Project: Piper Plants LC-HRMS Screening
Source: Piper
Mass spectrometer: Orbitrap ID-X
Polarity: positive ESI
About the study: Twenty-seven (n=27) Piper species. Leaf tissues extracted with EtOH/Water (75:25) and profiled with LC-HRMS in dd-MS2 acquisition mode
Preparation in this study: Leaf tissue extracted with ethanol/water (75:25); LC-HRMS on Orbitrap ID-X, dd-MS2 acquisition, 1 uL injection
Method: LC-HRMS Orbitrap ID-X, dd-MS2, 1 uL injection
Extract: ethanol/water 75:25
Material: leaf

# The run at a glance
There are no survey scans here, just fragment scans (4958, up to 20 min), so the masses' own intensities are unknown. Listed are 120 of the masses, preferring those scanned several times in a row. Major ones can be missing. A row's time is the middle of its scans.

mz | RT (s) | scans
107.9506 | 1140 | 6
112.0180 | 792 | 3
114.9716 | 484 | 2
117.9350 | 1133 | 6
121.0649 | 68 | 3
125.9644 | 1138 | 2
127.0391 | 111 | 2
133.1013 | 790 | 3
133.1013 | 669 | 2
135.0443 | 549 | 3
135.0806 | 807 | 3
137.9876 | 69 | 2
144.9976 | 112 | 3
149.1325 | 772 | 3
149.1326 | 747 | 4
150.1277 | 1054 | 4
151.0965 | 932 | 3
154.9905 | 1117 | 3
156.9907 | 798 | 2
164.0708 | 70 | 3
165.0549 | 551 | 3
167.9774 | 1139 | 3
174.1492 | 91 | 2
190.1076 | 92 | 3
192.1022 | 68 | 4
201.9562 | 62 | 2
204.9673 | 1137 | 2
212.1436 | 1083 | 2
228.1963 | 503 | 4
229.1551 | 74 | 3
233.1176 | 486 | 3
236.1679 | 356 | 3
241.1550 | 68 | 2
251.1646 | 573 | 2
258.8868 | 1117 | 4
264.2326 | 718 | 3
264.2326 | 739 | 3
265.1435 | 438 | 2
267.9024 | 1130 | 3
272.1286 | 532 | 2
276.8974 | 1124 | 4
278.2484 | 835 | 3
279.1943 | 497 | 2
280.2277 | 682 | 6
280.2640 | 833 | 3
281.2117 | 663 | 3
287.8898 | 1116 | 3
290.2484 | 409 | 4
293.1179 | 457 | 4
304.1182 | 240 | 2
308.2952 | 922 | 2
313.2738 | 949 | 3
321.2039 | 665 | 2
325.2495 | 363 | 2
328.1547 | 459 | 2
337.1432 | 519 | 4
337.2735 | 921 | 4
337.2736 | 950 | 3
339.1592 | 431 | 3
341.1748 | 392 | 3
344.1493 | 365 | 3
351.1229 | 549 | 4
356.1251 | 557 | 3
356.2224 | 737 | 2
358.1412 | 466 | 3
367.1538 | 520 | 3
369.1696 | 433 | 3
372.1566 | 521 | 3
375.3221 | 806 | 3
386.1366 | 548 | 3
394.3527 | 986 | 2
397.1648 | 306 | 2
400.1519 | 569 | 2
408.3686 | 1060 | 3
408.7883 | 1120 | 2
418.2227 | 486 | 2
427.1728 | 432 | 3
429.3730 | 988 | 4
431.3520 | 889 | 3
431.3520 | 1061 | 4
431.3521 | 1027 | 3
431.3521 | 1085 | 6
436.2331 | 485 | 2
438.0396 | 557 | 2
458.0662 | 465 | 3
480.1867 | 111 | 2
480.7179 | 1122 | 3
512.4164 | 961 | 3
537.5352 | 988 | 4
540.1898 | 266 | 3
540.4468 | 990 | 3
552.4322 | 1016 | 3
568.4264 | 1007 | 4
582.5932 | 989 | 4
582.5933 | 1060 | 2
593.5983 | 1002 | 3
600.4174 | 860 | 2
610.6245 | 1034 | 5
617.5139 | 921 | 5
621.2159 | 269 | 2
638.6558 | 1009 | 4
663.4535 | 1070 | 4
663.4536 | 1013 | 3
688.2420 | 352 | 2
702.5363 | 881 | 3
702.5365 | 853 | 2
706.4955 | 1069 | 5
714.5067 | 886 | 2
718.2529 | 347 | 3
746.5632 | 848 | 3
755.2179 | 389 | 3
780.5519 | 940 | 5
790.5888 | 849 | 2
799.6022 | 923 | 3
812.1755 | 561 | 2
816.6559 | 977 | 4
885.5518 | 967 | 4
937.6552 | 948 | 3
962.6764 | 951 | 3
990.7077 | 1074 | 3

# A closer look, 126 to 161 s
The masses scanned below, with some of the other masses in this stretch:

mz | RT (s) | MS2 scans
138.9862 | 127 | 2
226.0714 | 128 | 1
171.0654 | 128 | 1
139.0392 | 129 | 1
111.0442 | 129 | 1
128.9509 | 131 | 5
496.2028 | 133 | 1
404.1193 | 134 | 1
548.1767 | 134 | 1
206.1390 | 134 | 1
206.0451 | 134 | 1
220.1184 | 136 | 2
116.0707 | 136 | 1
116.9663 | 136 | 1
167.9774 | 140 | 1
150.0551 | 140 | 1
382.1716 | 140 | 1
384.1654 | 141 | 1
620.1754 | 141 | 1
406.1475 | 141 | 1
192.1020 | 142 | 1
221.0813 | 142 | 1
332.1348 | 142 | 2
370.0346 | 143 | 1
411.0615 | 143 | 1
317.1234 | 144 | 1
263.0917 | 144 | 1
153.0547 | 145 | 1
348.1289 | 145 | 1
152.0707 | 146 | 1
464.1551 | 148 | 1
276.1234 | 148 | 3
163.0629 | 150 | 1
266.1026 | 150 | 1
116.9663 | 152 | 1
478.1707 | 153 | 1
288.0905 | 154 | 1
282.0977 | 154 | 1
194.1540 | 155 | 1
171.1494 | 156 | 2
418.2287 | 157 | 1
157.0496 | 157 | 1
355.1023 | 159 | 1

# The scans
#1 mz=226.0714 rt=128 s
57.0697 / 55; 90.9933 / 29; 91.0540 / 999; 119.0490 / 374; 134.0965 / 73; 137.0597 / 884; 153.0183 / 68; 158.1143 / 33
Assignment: The ion is C10H12NO5+. Confidence 0.96.
Fragment ions: 153.0183 C7H5O4+ loss of C3H7NO | 137.0597 C8H9O2+ loss of C2H3NO3 | 119.0490 C8H7O+ loss of C2H5NO4 | 91.0540 C7H7+ loss of C3H5NO5 | 57.0697 C4H9+ loss of C6H3NO5

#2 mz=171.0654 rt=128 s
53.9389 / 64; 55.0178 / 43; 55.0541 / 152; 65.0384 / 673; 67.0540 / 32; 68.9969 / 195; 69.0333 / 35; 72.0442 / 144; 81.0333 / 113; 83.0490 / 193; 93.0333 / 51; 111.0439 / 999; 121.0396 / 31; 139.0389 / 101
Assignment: Likely formula C8H10O4 ([M+H]+, ion C8H11O4+). Confidence 0.99.
Fragment ions: 139.0389 C7H7O3+ loss of CH4O | 111.0439 C6H7O2+ loss of C2H4O2 | 93.0333 C6H5O+ loss of C2H6O3 | 83.0490 C5H7O+ loss of C3H4O3 | 81.0333 C5H5O+ loss of C3H6O3 | 68.9969 C3HO2+ loss of C5H10O2 | 65.0384 C5H5+ loss of C3H6O4 | 55.0541 C4H7+ loss of C4H4O4 | 55.0178 C3H3O+ loss of C5H8O3

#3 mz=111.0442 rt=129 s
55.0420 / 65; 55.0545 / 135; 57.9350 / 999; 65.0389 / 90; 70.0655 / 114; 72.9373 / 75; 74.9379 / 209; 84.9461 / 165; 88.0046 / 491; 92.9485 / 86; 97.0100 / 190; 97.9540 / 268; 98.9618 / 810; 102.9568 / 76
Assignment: By mass alone: 65.0389 C5H5+, 55.0545 C4H7+.

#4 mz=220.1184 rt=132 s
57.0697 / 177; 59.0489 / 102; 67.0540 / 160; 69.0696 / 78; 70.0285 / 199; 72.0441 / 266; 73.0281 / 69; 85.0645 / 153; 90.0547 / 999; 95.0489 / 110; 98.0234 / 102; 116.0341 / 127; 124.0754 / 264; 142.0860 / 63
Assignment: C9H17NO5, seen as [M+H]+. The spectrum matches pantothenic acid, CC(C)(CO)C(O)C(=O)NCCC(=O)O (MSI level 2).
Fragment ions: 142.0860 C7H12NO2+ loss of C2H6O3 | 124.0754 C7H10NO+ | 116.0341 C4H6NO3+ (piece *C(=O)NCCC(=O)O) | 98.0234 C4H4NO2+ | 95.0489 C6H7O+ | 90.0547 C3H8NO2+ loss of C6H10O3 | 85.0645 C5H9O+ loss of C4H9NO4 | 73.0281 C3H5O2+ loss of C6H13NO3 | 72.0441 C3H6NO+ loss of C6H12O4 | 70.0285 C3H4NO+ loss of C6H14O4 | 69.0696 C5H9+ loss of C4H9NO5 | 67.0540 C5H7+ loss of C4H11NO5 | 59.0489 C3H7O+ loss of C6H11NO4 | 57.0697 C4H9+ loss of C5H9NO5

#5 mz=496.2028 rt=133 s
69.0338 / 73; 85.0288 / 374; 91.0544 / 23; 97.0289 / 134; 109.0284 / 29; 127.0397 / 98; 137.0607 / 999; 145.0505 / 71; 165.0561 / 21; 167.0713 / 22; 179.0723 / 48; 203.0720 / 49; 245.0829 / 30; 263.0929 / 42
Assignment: Likely formula C20H30O13 ([M+NH4]+, ion C20H34NO13+).

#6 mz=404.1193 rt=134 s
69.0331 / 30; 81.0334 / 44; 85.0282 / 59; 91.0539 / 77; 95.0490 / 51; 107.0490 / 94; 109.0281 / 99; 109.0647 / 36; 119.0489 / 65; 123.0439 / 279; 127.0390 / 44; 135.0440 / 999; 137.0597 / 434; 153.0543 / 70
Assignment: The ion is C16H22NO11+. A better scan would help confirm this. Confidence 0.91.
Fragment ions: 153.0543 C8H9O3+ | 137.0597 C8H9O2+ | 135.0440 C8H7O2+ | 127.0390 C6H7O3+ | 123.0439 C7H7O2+ | 119.0489 C8H7O+ | 109.0281 C6H5O2+ | 107.0490 C7H7O+ | 95.0490 C6H7O+ | 91.0539 C7H7+ | 85.0282 C4H5O2+ | 81.0334 C5H5O+

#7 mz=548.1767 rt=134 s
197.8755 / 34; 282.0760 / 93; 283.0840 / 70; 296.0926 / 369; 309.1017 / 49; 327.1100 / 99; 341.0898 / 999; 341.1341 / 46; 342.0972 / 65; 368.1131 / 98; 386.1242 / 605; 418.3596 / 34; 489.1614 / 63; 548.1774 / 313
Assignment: Level 4: C26H30NO12+.
Fragment ions: 548.1774 C26H30NO12+ precursor | 386.1242 C20H20NO7+ loss of C6H10O5 | 368.1131 C20H18NO6+ loss of C6H12O6 | 342.0972 C18H16NO6+ | 341.0898 C18H15NO6+• | 296.0926 C17H14NO4+ | 282.0760 C16H12NO4+

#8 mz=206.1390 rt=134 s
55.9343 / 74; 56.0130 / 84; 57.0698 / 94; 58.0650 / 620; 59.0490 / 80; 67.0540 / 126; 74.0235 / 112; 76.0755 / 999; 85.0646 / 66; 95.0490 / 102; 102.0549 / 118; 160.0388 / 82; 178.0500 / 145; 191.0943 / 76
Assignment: Level 3: C9H19NO4 | [M+H]+ | Dexpanthenol or isomer | CC(C)(CO)C(O)C(=O)NCCCO.
Fragment ions: 102.0549 C4H8NO2+ loss of C5H12O2 | 95.0490 C6H7O+ | 85.0646 C5H9O+ loss of C4H11NO3 | 76.0755 C3H10NO+ loss of C6H10O3 | 74.0235 C2H4NO2+ loss of C7H16O2 | 67.0540 C5H7+ | 59.0490 C3H7O+ loss of C6H13NO3 | 58.0650 C3H8N+ loss of C6H12O4 | 57.0698 C4H9+ loss of C5H11NO4 | 56.0130 C2H2NO+

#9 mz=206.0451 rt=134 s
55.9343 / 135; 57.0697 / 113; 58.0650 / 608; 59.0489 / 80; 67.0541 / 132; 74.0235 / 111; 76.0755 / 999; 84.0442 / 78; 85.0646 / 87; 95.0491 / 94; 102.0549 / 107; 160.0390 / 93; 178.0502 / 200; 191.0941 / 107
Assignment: Ion formula probably C10H8NO4+. Some main peaks are unassigned, so the spectrum may be mixed.

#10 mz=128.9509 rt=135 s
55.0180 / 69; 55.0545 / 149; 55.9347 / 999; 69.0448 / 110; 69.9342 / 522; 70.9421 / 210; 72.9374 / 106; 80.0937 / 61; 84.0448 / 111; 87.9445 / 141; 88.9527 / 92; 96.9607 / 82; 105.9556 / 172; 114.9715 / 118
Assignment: Reads as inorganic or metal-containing ion. Confidence 0.80.

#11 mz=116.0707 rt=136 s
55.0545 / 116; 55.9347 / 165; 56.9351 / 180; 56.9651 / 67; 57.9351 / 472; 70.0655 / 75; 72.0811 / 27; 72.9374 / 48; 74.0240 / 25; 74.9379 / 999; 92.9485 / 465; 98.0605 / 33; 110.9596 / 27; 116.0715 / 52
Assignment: The ion is C5H10NO2+. Some main peaks are unassigned, so the spectrum may be mixed.

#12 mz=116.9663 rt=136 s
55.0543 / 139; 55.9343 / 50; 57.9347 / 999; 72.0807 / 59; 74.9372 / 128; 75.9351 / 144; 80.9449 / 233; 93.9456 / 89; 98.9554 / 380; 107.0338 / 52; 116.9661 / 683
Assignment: Reads as inorganic or metal-containing ion. Confidence 0.80.

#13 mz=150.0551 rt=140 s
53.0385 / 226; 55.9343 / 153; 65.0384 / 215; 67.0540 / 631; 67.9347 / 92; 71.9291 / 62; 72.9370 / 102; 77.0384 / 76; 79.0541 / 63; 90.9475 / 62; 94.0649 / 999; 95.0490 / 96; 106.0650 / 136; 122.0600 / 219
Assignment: The ion is C8H8NO2+. Confidence 1.00.
Fragment ions: 122.0600 C7H8NO+ loss of CO | 106.0650 C7H8N+ loss of CO2 | 95.0490 C6H7O+ loss of C2HNO | 94.0649 C6H8N+ loss of C2O2 | 79.0541 C6H7+ loss of C2HNO2 | 77.0384 C6H5+ loss of C2H3NO2 | 67.0540 C5H7+ loss of C3HNO2 | 65.0384 C5H5+ loss of C3H3NO2 | 53.0385 C4H5+ loss of C4H3NO2

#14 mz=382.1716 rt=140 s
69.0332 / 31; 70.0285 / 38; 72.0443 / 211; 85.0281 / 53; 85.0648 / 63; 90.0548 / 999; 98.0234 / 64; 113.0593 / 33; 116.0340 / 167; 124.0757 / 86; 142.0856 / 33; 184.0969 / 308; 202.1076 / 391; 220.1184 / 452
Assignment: Tentatively CC(C)(COC1OC(CO)C(O)C(O)C1O)C(O)C(=O)NCCC(=O)O or a related isomer (C15H27NO10, [M+H]+). Confidence 0.67.
Fragment ions: 220.1184 C9H18NO5+ loss of C6H10O5 | 202.1076 C9H16NO4+ loss of C6H12O6 | 184.0969 C9H14NO3+ loss of C6H14O7 | 124.0757 C7H10NO+ | 116.0340 C4H6NO3+ | 98.0234 C4H4NO2+ | 90.0548 C3H8NO2+ | 85.0648 C5H9O+ | 85.0281 C4H5O2+ | 72.0443 C3H6NO+
Ranked candidates for C15H27NO10 [M+H]+: CC(C)(COC1OC(CO)C(O)C(O)C1O)C(O)C(=O)NCCC(=O)O: 23% | none of these: 77%

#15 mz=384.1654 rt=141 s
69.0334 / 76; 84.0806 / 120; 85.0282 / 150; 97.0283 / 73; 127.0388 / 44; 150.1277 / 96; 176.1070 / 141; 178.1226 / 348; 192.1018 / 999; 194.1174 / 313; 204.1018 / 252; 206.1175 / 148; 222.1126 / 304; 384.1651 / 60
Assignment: Ion formula probably C18H26NO8+. Confidence 0.83.
Fragment ions: 384.1651 C18H26NO8+ precursor | 222.1126 C12H16NO3+ loss of C6H10O5 | 206.1175 C12H16NO2+ loss of C6H10O6 | 204.1018 C12H14NO2+ loss of C6H12O6 | 194.1174 C11H16NO2+ loss of C7H10O6 | 192.1018 C11H14NO2+ loss of C7H12O6 | 178.1226 C11H16NO+ | 176.1070 C11H14NO+ | 150.1277 C10H16N+ | 127.0388 C6H7O3+ | 97.0283 C5H5O2+ | 85.0282 C4H5O2+ | 84.0806 C5H10N+ | 69.0334 C4H5O+

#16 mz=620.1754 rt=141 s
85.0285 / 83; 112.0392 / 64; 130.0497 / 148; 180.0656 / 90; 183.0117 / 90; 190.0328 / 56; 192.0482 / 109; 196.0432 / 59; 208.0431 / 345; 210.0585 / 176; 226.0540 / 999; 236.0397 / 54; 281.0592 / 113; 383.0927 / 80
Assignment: By mass alone: 130.0497 C5H8NO3+, 112.0392 C5H6NO2+, 85.0285 C4H5O2+.

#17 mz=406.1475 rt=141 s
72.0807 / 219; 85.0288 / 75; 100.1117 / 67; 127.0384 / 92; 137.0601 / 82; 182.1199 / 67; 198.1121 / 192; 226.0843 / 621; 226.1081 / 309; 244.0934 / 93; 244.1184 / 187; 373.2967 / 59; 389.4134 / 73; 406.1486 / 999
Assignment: Ion formula probably C18H25NNaO8+. Another ion of the same compound would help confirm this. Confidence 0.81.
Fragment ions: 406.1486 C18H25NNaO8+ precursor | 244.1184 C11H18NO5+ loss of C7H7NaO3 | 244.0934 C12H15NNaO3+ loss of C6H10O5 | 226.1081 C11H16NO4+ loss of C7H9NaO4 | 226.0843 C12H13NNaO2+ loss of C6H12O6 | 198.1121 C10H16NO3+ | 137.0601 C8H9O2+ | 127.0384 C6H7O3+ | 100.1117 C6H14N+ | 85.0288 C4H5O2+ | 72.0807 C4H10N+

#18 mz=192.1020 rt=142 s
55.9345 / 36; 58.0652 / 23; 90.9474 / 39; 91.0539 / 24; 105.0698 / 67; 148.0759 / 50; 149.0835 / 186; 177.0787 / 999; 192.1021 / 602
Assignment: The ion is C11H14NO2+. Confidence 0.99.
Fragment ions: 192.1021 C11H14NO2+ precursor | 177.0787 C10H11NO2+• | 149.0835 C9H11NO+• | 148.0759 C9H10NO+ loss of C2H4O | 105.0698 C8H9+ loss of C3H5NO2

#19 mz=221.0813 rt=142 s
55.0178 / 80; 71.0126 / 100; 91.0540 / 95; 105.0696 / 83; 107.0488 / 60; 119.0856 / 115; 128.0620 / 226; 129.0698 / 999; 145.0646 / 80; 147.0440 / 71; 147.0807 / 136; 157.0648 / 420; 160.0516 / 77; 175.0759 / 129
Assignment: The ion is C12H13O4+. Confidence 1.00.
Fragment ions: 175.0759 C11H11O2+ loss of CH2O2 | 157.0648 C11H9O+ loss of CH2O2 + H2O | 147.0807 C10H11O+ loss of C2H2O3 | 147.0440 C9H7O2+ loss of C3H6O2 | 145.0646 C10H9O+ loss of C2H4O3 | 129.0698 C10H9+ loss of C2H4O4 | 128.0620 C10H8+• | 119.0856 C9H11+ loss of C3H2O4 | 107.0488 C7H7O+ loss of C5H6O3 | 105.0696 C8H9+ loss of C4H4O4 | 91.0540 C7H7+ loss of C5H6O4 | 71.0126 C3H3O2+ loss of C9H10O2 | 55.0178 C3H3O+ loss of C9H10O3

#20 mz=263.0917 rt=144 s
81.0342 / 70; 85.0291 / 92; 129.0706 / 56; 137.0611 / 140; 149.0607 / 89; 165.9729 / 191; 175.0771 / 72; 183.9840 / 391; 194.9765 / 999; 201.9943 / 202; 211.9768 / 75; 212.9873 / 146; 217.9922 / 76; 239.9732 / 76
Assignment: The ion is C14H15O5+. A better scan would help confirm this. Some main peaks are unassigned, so the spectrum may be mixed.

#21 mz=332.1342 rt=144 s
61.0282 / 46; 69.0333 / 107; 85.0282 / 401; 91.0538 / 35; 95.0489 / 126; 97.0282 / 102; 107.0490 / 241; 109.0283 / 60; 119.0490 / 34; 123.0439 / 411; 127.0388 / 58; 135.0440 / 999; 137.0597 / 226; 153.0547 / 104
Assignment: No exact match. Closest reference: 3-[4-[(2S,3R,4S,5S,6R)-3,4,5-trihydroxy-6-(hydroxymethyl)oxan-2-yl]oxyphenyl]prop-2-enoic acid, O=C(O)C=Cc1ccc(OC2OC(CO)C(O)C(O)C2O)cc1 ([M+NH4]+ 344.1340), shifted by -12.0000 (-C). That gives C14H18O8 ([M+NH4]+). Treat the relationship as a lead only.
Fragment ions: 135.0440 C8H7O2+ loss of C6H15NO6 | 127.0388 C6H7O3+ | 123.0439 C7H7O2+ | 119.0490 C8H7O+ | 109.0283 C6H5O2+ | 107.0490 C7H7O+ | 97.0282 C5H5O2+ | 95.0489 C6H7O+ | 91.0538 C7H7+ | 85.0282 C4H5O2+ | 69.0333 C4H5O+ | 61.0282 C2H5O2+

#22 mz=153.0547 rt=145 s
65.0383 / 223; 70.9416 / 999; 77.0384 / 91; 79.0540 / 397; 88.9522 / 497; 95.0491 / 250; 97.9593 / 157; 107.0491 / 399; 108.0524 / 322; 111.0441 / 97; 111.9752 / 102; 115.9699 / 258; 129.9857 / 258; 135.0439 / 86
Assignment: Likely formula C8H8O3 ([M+H]+, ion C8H9O3+). Some main peaks are unassigned, so the spectrum may be mixed.

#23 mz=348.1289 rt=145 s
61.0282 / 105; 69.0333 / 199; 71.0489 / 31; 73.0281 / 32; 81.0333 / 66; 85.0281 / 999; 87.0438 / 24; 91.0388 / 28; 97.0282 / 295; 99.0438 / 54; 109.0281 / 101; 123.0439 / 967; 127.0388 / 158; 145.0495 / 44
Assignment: The ion is C14H22NO9+. Confidence 1.00.
Fragment ions: 145.0495 C6H9O4+ | 127.0388 C6H7O3+ | 123.0439 C7H7O2+ | 109.0281 C6H5O2+ | 99.0438 C5H7O2+ | 97.0282 C5H5O2+ | 85.0281 C4H5O2+ | 81.0333 C5H5O+ | 69.0333 C4H5O+ | 61.0282 C2H5O2+

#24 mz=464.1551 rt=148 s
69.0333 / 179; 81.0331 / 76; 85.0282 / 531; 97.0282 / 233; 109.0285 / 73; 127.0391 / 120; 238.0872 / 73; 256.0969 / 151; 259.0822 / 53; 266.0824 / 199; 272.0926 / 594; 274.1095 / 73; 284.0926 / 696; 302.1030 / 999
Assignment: Likely formula C22H25NO10 ([M+H]+, ion C22H26NO10+). Confidence 0.86.
Fragment ions: 302.1030 C16H16NO5+ loss of C6H10O5 | 256.0969 C15H14NO3+ | 127.0391 C6H7O3+ | 109.0285 C6H5O2+ | 97.0282 C5H5O2+ | 85.0282 C4H5O2+ | 81.0331 C5H5O+ | 69.0333 C4H5O+

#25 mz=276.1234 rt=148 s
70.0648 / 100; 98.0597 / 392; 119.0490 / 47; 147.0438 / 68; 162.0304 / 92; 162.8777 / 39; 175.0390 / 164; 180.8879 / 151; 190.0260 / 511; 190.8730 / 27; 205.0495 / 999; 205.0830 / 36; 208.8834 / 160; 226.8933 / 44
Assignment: Tentatively COc1cc2c(cc1C=CC(=O)N1CCCC1)OCO2 or a related isomer (C15H17NO4, [M+H]+). Confidence 0.50.
Fragment ions: 205.0495 C11H9O4+ loss of C4H9N | 190.0260 C10H6O4+• | 175.0390 C10H7O3+ loss of C5H11NO | 147.0438 C9H7O2+ loss of C6H11NO2 | 119.0490 C8H7O+ loss of C7H11NO3 | 98.0597 C5H8NO+ loss of C10H10O3 | 70.0648 C4H8N+
Ranked candidates for C15H17NO4 [M+H]+: COc1cc2c(cc1C=CC(=O)N1CCCC1)OCO2: 23% | COc1cc(C=CC(=O)N2CCCC2)cc2c1OCO2: 5% | none of these: 72%

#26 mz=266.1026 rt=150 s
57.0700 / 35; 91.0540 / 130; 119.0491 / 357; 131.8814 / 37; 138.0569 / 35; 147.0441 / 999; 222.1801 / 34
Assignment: The ion is C13H16NO5+. Confidence 0.99.
Fragment ions: 147.0441 C9H7O2+ loss of C4H9NO3 | 119.0491 C8H7O+ loss of C5H9NO4 | 91.0540 C7H7+ loss of C6H9NO5

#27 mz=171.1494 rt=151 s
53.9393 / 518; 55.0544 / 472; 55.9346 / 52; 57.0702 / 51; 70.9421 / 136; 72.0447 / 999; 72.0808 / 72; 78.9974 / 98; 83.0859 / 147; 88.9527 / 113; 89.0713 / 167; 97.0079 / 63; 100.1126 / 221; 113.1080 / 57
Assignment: Likely formula C9H18N2O ([M+H]+, ion C9H19N2O+). Confidence 0.91.
Fragment ions: 113.1080 C6H13N2+ loss of C3H6O | 100.1126 C6H14N+ loss of C3H5NO | 89.0713 C3H9N2O+ loss of C6H10 | 83.0859 C6H11+ loss of C3H8N2O | 72.0808 C4H10N+ loss of C5H9NO | 72.0447 C3H6NO+ loss of C6H13N | 57.0702 C4H9+ loss of C5H10N2O | 55.0544 C4H7+ loss of C5H12N2O
Ranked candidates for C9H18N2O [M+H]+: 3-Cyclohexyl-1,1-dimethylurea, CN(C)C(=O)NC1CCCCC1: 32% | none of these: 68%

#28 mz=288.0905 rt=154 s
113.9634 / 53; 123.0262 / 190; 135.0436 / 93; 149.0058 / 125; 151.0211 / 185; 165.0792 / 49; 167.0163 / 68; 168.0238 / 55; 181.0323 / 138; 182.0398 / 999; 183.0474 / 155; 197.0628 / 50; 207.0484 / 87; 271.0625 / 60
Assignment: The ion is C12H18NO5S+. Confidence 0.91.
Fragment ions: 271.0625 C12H15O5S+ loss of NH3 | 197.0628 C10H13O2S+ loss of C2H5NO3 | 183.0474 C9H11O2S+ loss of C3H7NO3 | 182.0398 C9H10O2S+• | 181.0323 C9H9O2S+ loss of C3H9NO3 | 167.0163 C8H7O2S+ loss of C4H11NO3 | 151.0211 C8H7OS+ loss of C4H11NO4 | 149.0058 C8H5OS+ | 135.0436 C8H7O2+ loss of C4H11NO3S | 123.0262 C7H7S+ loss of C5H11NO5 | 113.9634 C3NO2S+ loss of C9H18O3

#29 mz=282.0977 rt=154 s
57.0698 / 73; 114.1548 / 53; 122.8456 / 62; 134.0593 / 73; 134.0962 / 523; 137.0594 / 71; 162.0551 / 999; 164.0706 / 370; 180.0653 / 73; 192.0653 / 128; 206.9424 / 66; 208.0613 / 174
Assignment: Likely formula C13H15NO6 ([M+H]+, ion C13H16NO6+). Confidence 0.82.
Fragment ions: 192.0653 C10H10NO3+ loss of C3H6O3 | 180.0653 C9H10NO3+ loss of C4H6O3 | 164.0706 C9H10NO2+ loss of C4H6O4 | 162.0551 C9H8NO2+ loss of C4H8O4 | 137.0594 C8H9O2+ loss of C5H7NO4 | 134.0962 C9H12N+ loss of C4H4O6 | 134.0593 C8H8NO+ loss of C5H8O5 | 57.0698 C4H9+
Ranked candidates for C13H15NO6 [M+H]+: CCOC(=O)C1(O)C(O)=Nc2cc(OC)cc(OC)c21: 42% | none of these: 58%

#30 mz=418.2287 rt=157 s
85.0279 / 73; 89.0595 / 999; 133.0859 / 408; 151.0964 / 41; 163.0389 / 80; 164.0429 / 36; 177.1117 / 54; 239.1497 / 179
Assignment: Likely formula C16H32O11 ([M+NH4]+, ion C16H36NO11+). Confidence 0.97.
Fragment ions: 239.1497 C10H23O6+ loss of C6H13NO5 | 177.1117 C8H17O4+ | 163.0389 C9H7O3+ | 151.0964 C6H15O4+ | 133.0859 C6H13O3+ | 89.0595 C4H9O2+ | 85.0279 C4H5O2+
Ranked candidates for C16H32O11 [M+NH4]+: OCCOCCOCCOCCOCCOC1OC(CO)C(O)C(O)C1O (in silico): 20% | none of these: 80%

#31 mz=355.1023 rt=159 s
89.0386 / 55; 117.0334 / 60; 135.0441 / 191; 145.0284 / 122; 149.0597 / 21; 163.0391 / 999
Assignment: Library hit: Chlorogenic Acid; C16H18O9; [M+H]+; O=C(C=Cc1ccc(O)c(O)c1)OC1CC(O)(C(=O)O)CC(O)C1O. The isomer Cryptochlorogenic acid (O=C(C=Cc1ccc(O)c(O)c1)OC1C(O)CC(O)(C(=O)O)CC1O) fits about as well.
Fragment ions: 163.0391 C9H7O3+ loss of C7H12O6 | 145.0284 C9H5O2+ | 135.0441 C8H7O2+ | 117.0334 C8H5O+ | 89.0386 C7H5+

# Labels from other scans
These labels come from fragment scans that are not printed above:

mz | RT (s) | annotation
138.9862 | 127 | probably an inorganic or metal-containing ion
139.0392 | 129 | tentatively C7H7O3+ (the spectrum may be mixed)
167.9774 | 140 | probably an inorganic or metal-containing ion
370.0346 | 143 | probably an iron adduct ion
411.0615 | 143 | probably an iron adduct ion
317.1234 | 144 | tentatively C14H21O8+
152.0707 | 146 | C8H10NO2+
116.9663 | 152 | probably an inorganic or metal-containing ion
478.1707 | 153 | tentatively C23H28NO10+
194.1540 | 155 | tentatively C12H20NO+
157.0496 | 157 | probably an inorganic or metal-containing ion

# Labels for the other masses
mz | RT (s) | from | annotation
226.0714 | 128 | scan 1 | C10H12NO5+
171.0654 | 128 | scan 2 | probably C8H10O4 [M+H]+
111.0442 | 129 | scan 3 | unassigned
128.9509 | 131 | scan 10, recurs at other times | probably an inorganic or metal-containing ion (perhaps background, or a peak's tail)
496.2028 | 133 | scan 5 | probably C20H30O13 [M+NH4]+
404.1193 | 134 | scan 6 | probably C16H22NO11+
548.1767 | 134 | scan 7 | C26H30NO12+
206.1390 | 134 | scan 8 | tentatively Dexpanthenol or an isomer, C9H19NO4 [M+H]+
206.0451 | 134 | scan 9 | tentatively C10H8NO4+ (the spectrum may be mixed)
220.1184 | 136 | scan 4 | putatively pantothenic acid, C9H17NO5 [M+H]+
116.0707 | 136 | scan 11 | probably C5H10NO2+ (the spectrum may be mixed)
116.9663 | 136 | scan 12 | probably an inorganic or metal-containing ion
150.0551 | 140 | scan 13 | C8H8NO2+
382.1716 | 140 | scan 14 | tentatively CC(C)(COC1OC(CO)C(O)C(O)C1O)C(O)C(=O)NCCC(=O)O or an isomer, C15H27NO10 [M+H]+
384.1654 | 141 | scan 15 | tentatively C18H26NO8+
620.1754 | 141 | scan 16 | unassigned
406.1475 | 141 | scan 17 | tentatively C18H25NNaO8+
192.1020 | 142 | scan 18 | C11H14NO2+
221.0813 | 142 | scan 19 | C12H13O4+
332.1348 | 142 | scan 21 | probably C14H18O8 [M+NH4]+
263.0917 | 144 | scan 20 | probably C14H15O5+ (the spectrum may be mixed)
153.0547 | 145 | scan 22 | probably C8H8O3 [M+H]+ (the spectrum may be mixed)
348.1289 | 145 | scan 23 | C14H22NO9+
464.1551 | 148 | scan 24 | probably C22H25NO10 [M+H]+
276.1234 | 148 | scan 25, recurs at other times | tentatively COc1cc2c(cc1C=CC(=O)N1CCCC1)OCO2 or an isomer, C15H17NO4 [M+H]+ (perhaps background, or a peak's tail)
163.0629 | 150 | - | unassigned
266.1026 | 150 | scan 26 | C13H16NO5+
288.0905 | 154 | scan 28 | C12H18NO5S+
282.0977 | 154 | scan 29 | probably C13H15NO6 [M+H]+
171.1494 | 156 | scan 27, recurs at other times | probably C9H18N2O [M+H]+ (perhaps background, or a peak's tail)
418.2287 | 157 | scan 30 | probably C16H32O11 [M+NH4]+
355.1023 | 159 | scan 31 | putatively Chlorogenic Acid or an isomer, C16H18O9 [M+H]+